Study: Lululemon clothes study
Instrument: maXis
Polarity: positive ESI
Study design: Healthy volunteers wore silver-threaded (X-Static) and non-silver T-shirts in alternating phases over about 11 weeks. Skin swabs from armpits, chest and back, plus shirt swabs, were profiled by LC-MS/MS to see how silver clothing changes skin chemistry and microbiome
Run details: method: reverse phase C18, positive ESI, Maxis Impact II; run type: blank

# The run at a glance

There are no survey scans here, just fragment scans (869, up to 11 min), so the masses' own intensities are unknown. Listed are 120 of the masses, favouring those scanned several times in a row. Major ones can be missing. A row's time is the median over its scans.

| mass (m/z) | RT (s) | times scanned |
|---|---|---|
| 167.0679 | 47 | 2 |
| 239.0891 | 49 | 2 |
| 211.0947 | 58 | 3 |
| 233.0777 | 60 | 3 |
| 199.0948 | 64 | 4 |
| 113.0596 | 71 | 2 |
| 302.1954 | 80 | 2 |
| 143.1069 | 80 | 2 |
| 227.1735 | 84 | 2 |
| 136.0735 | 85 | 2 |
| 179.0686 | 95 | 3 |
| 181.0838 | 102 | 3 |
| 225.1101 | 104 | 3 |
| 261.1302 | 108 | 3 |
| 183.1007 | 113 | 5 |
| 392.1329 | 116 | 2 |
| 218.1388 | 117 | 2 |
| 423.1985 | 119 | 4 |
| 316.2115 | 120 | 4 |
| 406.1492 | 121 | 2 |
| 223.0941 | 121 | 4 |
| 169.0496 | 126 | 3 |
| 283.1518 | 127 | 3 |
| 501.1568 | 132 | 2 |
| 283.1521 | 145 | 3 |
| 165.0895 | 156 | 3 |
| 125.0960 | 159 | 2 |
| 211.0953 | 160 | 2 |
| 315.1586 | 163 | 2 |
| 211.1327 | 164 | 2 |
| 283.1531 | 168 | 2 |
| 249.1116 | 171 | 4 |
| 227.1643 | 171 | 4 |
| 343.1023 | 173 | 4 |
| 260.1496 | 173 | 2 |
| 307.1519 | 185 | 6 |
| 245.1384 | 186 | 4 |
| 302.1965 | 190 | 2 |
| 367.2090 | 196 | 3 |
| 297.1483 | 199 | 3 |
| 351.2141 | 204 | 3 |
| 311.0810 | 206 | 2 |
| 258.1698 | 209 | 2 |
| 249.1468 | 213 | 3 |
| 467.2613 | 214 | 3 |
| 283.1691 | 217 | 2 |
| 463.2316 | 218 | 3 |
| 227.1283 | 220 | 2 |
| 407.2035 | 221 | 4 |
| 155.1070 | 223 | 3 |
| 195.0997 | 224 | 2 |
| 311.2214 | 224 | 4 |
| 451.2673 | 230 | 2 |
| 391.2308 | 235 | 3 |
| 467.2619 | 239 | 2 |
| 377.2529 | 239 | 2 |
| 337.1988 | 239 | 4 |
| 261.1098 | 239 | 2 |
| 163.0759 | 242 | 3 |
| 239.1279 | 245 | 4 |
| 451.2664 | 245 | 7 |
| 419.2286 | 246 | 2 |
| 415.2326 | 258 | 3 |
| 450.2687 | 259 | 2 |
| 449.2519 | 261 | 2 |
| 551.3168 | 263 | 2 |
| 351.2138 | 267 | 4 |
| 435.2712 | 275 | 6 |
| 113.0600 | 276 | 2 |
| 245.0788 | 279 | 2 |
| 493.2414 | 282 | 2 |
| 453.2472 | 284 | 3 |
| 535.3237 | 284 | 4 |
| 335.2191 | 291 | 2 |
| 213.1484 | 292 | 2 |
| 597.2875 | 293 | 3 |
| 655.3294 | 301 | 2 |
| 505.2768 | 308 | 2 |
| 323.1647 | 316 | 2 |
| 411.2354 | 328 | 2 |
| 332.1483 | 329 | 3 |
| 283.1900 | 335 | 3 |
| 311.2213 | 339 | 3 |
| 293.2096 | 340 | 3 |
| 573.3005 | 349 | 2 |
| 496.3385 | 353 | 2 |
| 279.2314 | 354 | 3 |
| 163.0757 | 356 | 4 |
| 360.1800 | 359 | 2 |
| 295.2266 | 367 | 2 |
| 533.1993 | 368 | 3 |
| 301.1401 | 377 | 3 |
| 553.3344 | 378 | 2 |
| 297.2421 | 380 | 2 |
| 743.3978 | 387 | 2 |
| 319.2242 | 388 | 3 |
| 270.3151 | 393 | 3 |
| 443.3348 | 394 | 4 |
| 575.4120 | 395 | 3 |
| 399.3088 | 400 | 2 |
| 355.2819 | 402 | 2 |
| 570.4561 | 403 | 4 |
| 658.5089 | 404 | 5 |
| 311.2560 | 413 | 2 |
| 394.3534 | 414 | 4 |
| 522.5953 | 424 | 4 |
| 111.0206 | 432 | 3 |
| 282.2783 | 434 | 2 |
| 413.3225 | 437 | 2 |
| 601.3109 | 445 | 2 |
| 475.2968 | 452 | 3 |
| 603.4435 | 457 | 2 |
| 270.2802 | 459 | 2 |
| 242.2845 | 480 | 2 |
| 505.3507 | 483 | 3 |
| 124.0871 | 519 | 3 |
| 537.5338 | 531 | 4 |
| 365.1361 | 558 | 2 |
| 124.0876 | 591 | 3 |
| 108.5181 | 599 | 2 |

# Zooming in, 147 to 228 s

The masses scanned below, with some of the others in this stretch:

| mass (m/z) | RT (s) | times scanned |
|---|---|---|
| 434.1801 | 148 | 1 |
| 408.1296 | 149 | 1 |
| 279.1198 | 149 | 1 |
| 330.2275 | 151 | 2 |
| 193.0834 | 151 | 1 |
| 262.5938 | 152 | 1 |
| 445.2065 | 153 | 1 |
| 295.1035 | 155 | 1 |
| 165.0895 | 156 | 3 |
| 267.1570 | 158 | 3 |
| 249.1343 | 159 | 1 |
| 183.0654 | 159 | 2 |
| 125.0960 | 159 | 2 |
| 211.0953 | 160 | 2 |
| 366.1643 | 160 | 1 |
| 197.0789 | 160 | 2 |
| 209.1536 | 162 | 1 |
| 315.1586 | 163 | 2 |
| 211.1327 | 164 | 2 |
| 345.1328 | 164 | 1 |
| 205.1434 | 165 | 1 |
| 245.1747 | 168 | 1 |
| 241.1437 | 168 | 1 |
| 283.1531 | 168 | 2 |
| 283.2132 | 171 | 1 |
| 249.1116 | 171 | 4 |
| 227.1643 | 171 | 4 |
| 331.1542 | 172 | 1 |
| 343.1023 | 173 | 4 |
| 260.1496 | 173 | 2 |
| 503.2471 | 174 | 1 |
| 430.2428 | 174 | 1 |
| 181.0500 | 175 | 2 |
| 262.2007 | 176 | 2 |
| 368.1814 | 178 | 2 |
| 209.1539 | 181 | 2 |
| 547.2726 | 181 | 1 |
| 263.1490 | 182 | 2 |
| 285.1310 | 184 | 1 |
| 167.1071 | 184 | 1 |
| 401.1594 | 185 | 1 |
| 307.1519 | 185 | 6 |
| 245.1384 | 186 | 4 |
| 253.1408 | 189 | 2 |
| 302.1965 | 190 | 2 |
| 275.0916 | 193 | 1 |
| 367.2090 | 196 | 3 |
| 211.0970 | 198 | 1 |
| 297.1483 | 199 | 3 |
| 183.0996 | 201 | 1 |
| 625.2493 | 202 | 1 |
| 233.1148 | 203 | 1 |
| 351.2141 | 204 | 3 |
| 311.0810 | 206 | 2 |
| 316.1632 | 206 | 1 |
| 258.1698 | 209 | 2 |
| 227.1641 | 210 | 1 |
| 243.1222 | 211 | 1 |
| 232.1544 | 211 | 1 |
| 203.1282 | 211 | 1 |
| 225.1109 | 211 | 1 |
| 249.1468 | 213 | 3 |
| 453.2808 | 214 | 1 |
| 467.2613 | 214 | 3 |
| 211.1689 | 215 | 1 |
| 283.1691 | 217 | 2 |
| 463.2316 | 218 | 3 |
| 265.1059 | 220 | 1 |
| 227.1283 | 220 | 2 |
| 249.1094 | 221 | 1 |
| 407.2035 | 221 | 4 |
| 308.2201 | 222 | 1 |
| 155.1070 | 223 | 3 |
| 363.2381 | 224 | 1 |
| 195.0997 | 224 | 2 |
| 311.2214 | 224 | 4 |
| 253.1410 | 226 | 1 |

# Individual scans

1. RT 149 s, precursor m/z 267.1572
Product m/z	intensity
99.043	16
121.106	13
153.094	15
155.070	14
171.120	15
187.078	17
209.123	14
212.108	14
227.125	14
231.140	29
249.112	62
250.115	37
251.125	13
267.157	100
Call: Ion formula probably C15H23O4+. A better scan would help confirm this. Some main peaks are unassigned, so the spectrum may be mixed.

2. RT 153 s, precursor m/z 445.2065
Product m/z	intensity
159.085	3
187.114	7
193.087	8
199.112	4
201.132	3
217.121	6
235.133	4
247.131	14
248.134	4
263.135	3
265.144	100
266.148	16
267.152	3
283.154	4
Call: C21H32O10, [M+H]+: CC(C=CC1(O)C2(C)COC1(C)CC(OC1OC(CO)C(O)C(O)C1O)C2)=CC(=O)O or an isomer (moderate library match). Belongs to Prenol lipids.
Peaks:
  187.114: C13H15O+
  193.087: C11H13O3+
  199.112: C14H15O+
  217.121: C14H17O2+
  235.133: C14H19O3+
  247.131: C15H19O3+
  265.144: C15H21O4+

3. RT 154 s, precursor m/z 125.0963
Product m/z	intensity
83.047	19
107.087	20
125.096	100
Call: Likely formula C8H12O ([M+H]+, ion C8H13O+). A better scan would help confirm this.
Peaks:
  107.087: C8H11+ (H2O lost)
  125.096: precursor
Ranked candidates for C8H12O [M+H]+:
  3,6-dimethylcyclohex-3-en-1-one, CC1=CCC(C)C(=O)C1 11%
  4,6-dimethylcyclohex-3-en-1-one, CC1=CCC(=O)C(C)C1 3%
  other 86%

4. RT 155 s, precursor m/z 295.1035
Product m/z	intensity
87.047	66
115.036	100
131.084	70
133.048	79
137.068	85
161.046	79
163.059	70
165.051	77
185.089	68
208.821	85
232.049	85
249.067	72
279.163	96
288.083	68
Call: Ion formula probably C11H19O9+. A better scan would help confirm this. Some main peaks are unassigned, so the spectrum may be mixed.

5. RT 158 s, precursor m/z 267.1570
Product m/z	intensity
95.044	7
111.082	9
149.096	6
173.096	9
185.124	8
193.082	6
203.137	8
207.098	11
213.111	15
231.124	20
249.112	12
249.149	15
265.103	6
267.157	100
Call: Ion formula probably C15H23O4+. A better scan would help confirm this.

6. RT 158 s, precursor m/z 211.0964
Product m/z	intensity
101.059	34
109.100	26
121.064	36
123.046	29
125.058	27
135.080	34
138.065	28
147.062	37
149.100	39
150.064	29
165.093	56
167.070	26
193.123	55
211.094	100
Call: Ion formula probably C11H15O4+.

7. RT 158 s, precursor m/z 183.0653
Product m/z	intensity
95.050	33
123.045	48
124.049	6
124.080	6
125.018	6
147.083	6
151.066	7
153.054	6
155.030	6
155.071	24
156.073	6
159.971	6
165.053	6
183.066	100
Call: Likely formula C9H10O4 ([M+H]+, ion C9H11O4+).
Peaks:
  95.050: C6H7O+ (C3H4O3 lost)
  123.045: C7H7O2+ (C2H4O2 lost)
  153.054: C8H9O3+ (CH2O lost)
  155.071: C8H11O3+ (CO lost)
  165.053: C9H9O3+ (H2O lost)
  183.066: precursor
Ranked candidates for C9H10O4 [M+H]+:
  Syringaldehyde, COc1cc(C=O)cc(OC)c1O 24%
  methyl 6,7-dioxabicyclo[3.2.2]nona-2,8-diene-3-carboxylate, COC(=O)C1=CC2C=CC(C1)OO2 8%
  2-hydroxy-3,4-dimethoxybenzaldehyde, COc1ccc(C=O)c(O)c1OC 4%
  other 64%

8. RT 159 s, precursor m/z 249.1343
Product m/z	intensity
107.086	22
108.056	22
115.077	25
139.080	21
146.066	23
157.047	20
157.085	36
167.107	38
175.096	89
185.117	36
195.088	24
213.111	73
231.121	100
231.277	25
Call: Ion formula probably C11H21O6+.

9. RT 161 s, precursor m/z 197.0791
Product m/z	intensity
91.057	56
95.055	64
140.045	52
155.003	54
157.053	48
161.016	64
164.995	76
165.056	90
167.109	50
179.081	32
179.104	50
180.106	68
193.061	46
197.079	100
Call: Ion formula probably C8H14NaO4+. A better scan would help confirm this. Some main peaks are unassigned, so the spectrum may be mixed.

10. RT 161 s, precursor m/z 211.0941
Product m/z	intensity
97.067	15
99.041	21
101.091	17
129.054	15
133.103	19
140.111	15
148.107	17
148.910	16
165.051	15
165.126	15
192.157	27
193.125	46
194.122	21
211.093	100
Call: Precursor loses C2H6O to 165.051. Formula: undetermined. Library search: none.

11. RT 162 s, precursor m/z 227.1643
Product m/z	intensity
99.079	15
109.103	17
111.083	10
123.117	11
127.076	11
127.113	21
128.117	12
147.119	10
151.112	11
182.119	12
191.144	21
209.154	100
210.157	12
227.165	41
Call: The ion is C13H23O3+.
Peaks:
  109.103: C8H13+
  123.117: C9H15+
  127.076: C7H11O2+
  127.113: C8H15O+
  151.112: C10H15O+ (C3H8O2 lost)
  191.144: C13H19O+ (2 H2O lost)
  209.154: C13H21O2+ (H2O lost)
  227.165: precursor

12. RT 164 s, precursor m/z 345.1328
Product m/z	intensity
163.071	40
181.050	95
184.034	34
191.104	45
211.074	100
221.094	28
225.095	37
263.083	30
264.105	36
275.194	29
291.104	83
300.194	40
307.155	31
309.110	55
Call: Likely formula C19H20O6 ([M+H]+, ion C19H21O6+). Some main peaks are unassigned, so the spectrum may be mixed.

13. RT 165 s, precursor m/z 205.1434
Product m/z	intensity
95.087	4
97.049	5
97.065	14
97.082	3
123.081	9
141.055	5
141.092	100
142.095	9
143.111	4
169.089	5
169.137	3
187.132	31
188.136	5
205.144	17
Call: Likely formula C10H20O4 ([M+H]+, ion C10H21O4+). A better scan would help confirm this.
Peaks:
  95.087: C7H11+
  97.065: C6H9O+
  123.081: C8H11O+
  141.092: C8H13O2+
  187.132: C10H19O3+ (H2O lost)
  205.144: precursor

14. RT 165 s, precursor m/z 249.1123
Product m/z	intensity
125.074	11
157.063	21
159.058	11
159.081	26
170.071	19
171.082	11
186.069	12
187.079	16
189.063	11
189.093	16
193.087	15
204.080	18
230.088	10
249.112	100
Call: Ion formula probably C14H17O4+.

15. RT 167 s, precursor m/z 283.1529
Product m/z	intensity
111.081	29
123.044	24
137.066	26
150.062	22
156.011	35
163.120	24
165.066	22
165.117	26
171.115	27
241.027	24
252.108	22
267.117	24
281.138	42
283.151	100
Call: Ion formula probably C15H23O5+. A better scan would help confirm this. Some main peaks are unassigned, so the spectrum may be mixed.

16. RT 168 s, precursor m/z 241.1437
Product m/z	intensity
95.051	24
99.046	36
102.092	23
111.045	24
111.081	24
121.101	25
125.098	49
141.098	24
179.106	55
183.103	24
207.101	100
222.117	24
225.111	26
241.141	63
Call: Ion formula probably C13H21O4+. A better scan would help confirm this.
Peaks:
  95.051: C6H7O+
  99.046: C5H7O2+
  111.045: C6H7O2+
  111.081: C7H11O+
  121.101: C9H13+
  125.098: C8H13O+
  179.106: C11H15O2+ (C2H6O2 lost)
  183.103: C10H15O3+ (C3H6O lost)
  207.101: C12H15O3+
  225.111: C12H17O4+ (CH4 lost)
  241.141: precursor

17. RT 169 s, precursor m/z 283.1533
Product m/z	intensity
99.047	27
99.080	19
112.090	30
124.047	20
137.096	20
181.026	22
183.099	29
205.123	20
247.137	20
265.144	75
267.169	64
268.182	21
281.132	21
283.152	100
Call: Ion formula probably C15H23O5+. Some main peaks are unassigned, so the spectrum may be mixed.

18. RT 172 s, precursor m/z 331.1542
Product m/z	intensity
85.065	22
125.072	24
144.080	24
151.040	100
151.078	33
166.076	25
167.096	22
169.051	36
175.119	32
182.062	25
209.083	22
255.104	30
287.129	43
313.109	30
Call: The ion is C19H23O5+. A better scan would help confirm this. Some main peaks are unassigned, so the spectrum may be mixed.

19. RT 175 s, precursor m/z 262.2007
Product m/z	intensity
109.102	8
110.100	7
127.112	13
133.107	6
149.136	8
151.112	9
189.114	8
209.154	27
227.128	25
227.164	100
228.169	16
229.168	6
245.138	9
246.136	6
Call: Likely formula C13H24O4 ([M+NH4]+, ion C13H28NO4+).
Peaks:
  109.102: C8H13+
  127.112: C8H15O+
  151.112: C10H15O+
  189.114: C9H17O4+ (C4H11N lost)
  209.154: C13H21O2+ (2 H2O + NH3 lost)
  227.164: C13H23O3+ (H2O + NH3 lost)

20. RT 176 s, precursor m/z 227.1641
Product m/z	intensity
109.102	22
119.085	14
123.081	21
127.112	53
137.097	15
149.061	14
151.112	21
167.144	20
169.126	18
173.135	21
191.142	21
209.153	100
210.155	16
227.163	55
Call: Appears at about the same time as scan 19, and the two masses fit one molecule, C13H24O4, as [M+NH4]+ there and [M+H-H2O]+ here. That would make the ion C13H23O3+.
Peaks:
  109.102: C8H13+
  119.085: C9H11+
  123.081: C8H11O+
  127.112: C8H15O+
  137.097: C9H13O+ (C4H10O2 lost)
  151.112: C10H15O+ (C3H8O2 lost)
  167.144: C11H19O+ (C2H4O2 lost)
  191.142: C13H19O+ (2 H2O lost)
  209.153: C13H21O2+ (H2O lost)
  227.163: precursor

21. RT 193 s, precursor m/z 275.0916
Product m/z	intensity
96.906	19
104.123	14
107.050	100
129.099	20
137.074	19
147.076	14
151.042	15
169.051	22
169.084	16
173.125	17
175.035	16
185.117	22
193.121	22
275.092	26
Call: Ion formula probably C15H15O5+. Some main peaks are unassigned, so the spectrum may be mixed.

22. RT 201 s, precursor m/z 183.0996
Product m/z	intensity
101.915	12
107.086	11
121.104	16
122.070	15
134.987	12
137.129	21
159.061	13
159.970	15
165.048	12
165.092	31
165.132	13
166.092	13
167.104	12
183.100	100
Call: Ion formula probably C10H15O3+. A better scan would help confirm this. Some main peaks are unassigned, so the spectrum may be mixed.

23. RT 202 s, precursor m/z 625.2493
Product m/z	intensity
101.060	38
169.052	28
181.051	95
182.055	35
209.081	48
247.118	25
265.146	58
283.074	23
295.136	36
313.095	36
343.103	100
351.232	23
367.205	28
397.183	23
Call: Ion formula probably C30H41O14+.
Peaks:
  101.060: C5H9O2+
  169.052: C8H9O4+
  181.051: C9H9O4+
  209.081: C11H13O4+
  247.118: C11H19O6+
  265.146: C15H21O4+
  283.074: C20H11O2+
  313.095: C14H17O8+
  343.103: C15H19O9+
  351.232: C24H31O2+
  367.205: C27H27O+
Ranked candidates for C30H40O14 [M+H]+:
  COc1cc(C(=O)OCC2OC(OC3CC4(C)COC(C)(C3)C4(O)C=CC(C)=CC(=O)O)C(O)C(O)C2O)cc(OC)c1O 13%
  other 87%

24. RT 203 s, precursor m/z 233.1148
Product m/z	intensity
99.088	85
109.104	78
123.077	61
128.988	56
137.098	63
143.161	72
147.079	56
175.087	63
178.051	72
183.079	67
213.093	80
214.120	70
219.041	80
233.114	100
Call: Ion formula probably C12H18NaO3+. A better scan would help confirm this. Some main peaks are unassigned, so the spectrum may be mixed.

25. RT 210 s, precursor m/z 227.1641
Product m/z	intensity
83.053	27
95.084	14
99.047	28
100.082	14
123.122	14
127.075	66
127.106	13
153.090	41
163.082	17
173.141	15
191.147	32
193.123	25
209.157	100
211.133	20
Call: Ion formula probably C13H23O3+.

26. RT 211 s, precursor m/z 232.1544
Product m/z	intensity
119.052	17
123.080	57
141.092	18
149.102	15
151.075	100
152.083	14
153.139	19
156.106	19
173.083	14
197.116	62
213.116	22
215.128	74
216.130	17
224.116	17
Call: The ion is C11H22NO4+.
Peaks:
  123.080: C8H11O+
  141.092: C8H13O2+ (C3H9NO2 lost)
  151.075: C9H11O2+
  173.083: C8H13O4+ (C3H9N lost)
  197.116: C11H17O3+ (H2O + NH3 lost)
  215.128: C11H19O4+ (NH3 lost)

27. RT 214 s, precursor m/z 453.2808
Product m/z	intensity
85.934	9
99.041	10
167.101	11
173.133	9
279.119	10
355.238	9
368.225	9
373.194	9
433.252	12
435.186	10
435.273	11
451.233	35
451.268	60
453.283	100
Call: Precursor loses H2O to 435.273. Formula: undetermined. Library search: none.

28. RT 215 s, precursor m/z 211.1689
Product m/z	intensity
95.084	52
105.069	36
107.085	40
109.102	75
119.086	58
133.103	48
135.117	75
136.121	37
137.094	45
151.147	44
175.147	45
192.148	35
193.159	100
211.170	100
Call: The ion is C13H23O2+.
Peaks:
  95.084: C7H11+
  105.069: C8H9+
  107.085: C8H11+
  109.102: C8H13+
  133.103: C10H13+
  135.117: C10H15+ (C3H8O2 lost)
  137.094: C9H13O+ (C4H10O lost)
  151.147: C11H19+ (C2H4O2 lost)
  175.147: C13H19+ (2 H2O lost)
  193.159: C13H21O+ (H2O lost)
  211.170: precursor

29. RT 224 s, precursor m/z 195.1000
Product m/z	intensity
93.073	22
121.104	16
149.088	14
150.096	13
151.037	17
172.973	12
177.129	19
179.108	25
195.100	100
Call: Ion formula probably C9H16NaO3+. A better scan would help confirm this.

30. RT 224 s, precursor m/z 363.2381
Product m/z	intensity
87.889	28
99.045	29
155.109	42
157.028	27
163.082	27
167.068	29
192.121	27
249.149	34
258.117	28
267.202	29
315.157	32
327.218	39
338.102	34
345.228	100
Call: Precursor loses H2O to 345.228, 2 H2O to 327.218. Formula: undetermined. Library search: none.

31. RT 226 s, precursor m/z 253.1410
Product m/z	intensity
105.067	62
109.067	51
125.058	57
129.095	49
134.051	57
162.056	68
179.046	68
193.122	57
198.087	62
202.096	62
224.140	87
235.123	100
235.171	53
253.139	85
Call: Precursor loses C2H4O2 to 193.122. Formula: undetermined. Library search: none.

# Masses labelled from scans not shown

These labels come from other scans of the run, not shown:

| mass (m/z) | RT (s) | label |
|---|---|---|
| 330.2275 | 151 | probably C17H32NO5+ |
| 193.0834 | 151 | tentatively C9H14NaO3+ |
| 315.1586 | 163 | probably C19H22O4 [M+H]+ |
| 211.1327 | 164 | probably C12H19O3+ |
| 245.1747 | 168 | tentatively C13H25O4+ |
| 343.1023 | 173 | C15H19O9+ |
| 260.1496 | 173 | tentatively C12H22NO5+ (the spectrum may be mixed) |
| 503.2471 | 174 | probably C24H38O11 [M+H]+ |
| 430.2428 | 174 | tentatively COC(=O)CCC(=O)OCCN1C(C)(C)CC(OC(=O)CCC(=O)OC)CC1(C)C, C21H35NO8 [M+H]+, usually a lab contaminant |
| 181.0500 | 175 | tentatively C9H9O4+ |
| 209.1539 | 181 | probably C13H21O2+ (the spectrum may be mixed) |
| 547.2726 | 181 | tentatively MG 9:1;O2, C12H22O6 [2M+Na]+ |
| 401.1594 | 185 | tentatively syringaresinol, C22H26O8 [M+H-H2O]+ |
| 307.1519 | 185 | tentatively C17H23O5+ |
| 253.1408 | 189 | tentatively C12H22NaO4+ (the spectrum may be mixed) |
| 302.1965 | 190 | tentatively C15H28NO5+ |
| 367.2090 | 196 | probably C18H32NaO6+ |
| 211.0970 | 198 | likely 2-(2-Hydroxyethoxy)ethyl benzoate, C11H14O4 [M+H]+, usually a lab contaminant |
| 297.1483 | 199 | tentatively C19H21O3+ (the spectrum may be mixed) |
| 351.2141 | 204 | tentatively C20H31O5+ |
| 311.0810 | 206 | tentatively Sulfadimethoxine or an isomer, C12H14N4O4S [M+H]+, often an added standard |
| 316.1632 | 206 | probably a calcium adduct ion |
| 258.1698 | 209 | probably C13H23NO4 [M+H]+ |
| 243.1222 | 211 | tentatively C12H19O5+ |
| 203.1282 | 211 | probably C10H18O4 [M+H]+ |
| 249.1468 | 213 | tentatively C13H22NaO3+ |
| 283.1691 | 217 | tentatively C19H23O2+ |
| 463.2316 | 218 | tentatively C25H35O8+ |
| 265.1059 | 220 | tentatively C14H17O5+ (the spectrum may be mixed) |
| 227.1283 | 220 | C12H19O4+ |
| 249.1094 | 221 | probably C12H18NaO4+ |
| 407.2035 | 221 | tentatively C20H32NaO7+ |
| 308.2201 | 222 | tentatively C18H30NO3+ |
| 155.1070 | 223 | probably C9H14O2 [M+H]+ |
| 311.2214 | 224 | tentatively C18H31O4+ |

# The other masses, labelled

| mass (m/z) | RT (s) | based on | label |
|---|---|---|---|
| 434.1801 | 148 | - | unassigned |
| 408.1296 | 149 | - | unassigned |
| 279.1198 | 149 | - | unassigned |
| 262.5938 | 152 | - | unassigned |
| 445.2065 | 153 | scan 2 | tentatively CC(C=CC1(O)C2(C)COC1(C)CC(OC1OC(CO)C(O)C(O)C1O)C2)=CC(=O)O or an isomer, C21H32O10 [M+H]+ |
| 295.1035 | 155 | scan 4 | tentatively C11H19O9+ (the spectrum may be mixed) |
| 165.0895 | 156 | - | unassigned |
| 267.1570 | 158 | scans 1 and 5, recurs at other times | tentatively C15H23O4+ (the spectrum may be mixed) (perhaps background, or a peak's tail) |
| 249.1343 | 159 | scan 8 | tentatively C11H21O6+ |
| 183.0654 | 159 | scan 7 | probably C9H10O4 [M+H]+ |
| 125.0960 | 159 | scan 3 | probably C8H12O [M+H]+ |
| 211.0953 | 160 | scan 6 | tentatively C11H15O4+ |
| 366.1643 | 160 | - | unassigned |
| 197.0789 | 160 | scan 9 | tentatively C8H14NaO4+ (the spectrum may be mixed) |
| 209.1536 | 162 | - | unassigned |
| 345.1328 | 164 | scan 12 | probably C19H20O6 [M+H]+ (the spectrum may be mixed) |
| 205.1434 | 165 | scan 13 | probably C10H20O4 [M+H]+ |
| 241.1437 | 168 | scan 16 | tentatively C13H21O4+ |
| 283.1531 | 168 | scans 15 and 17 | tentatively C15H23O5+ (the spectrum may be mixed) |
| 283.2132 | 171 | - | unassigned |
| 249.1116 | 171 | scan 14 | tentatively C14H17O4+ |
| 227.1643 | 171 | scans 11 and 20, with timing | probably [M+H-H2O]+ of the molecule that gives 262.2007 (C13H24O4) |
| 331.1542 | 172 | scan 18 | probably C19H23O5+ (the spectrum may be mixed) |
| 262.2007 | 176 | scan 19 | probably C13H24O4 [M+NH4]+ |
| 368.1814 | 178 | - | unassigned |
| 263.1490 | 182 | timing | probably [M+H]+ of the molecule that gives 547.2726 (tentatively MG 9:1;O2) |
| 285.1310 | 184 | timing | probably [M+Na]+ of the molecule that gives 547.2726 (tentatively MG 9:1;O2) |
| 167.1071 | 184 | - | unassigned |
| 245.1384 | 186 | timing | probably [M+H-H2O]+ of the molecule that gives 547.2726 (tentatively MG 9:1;O2) |
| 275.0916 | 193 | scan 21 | tentatively C15H15O5+ (the spectrum may be mixed) |
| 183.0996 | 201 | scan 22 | tentatively C10H15O3+ (the spectrum may be mixed) |
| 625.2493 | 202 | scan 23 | tentatively C30H41O14+ |
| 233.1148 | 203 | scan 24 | tentatively C12H18NaO3+ (the spectrum may be mixed) |
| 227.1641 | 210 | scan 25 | tentatively C13H23O3+ |
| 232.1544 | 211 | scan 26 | C11H22NO4+ |
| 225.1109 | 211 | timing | probably [M+Na]+ of the molecule that gives 203.1282 (C10H18O4) |
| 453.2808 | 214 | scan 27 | unassigned |
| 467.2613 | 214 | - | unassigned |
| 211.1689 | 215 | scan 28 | C13H23O2+ |
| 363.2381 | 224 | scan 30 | unassigned |
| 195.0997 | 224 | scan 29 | tentatively C9H16NaO3+ |
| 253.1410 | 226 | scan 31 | unassigned |

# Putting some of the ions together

- At 176 s, 2 masses probably come from one molecule, C13H24O4: 262.2007 [M+NH4]+ and 227.1643 [M+H-H2O]+.
- At 181 s, 4 masses probably come from one molecule, tentatively MG 9:1;O2 (C12H22O6): 547.2726 [2M+Na]+, 263.1490 [M+H]+, 285.1310 [M+Na]+ and 245.1384 [M+H-H2O]+.
- At 211 s, 2 masses probably come from one molecule, C10H18O4: 203.1282 [M+H]+ and 225.1109 [M+Na]+.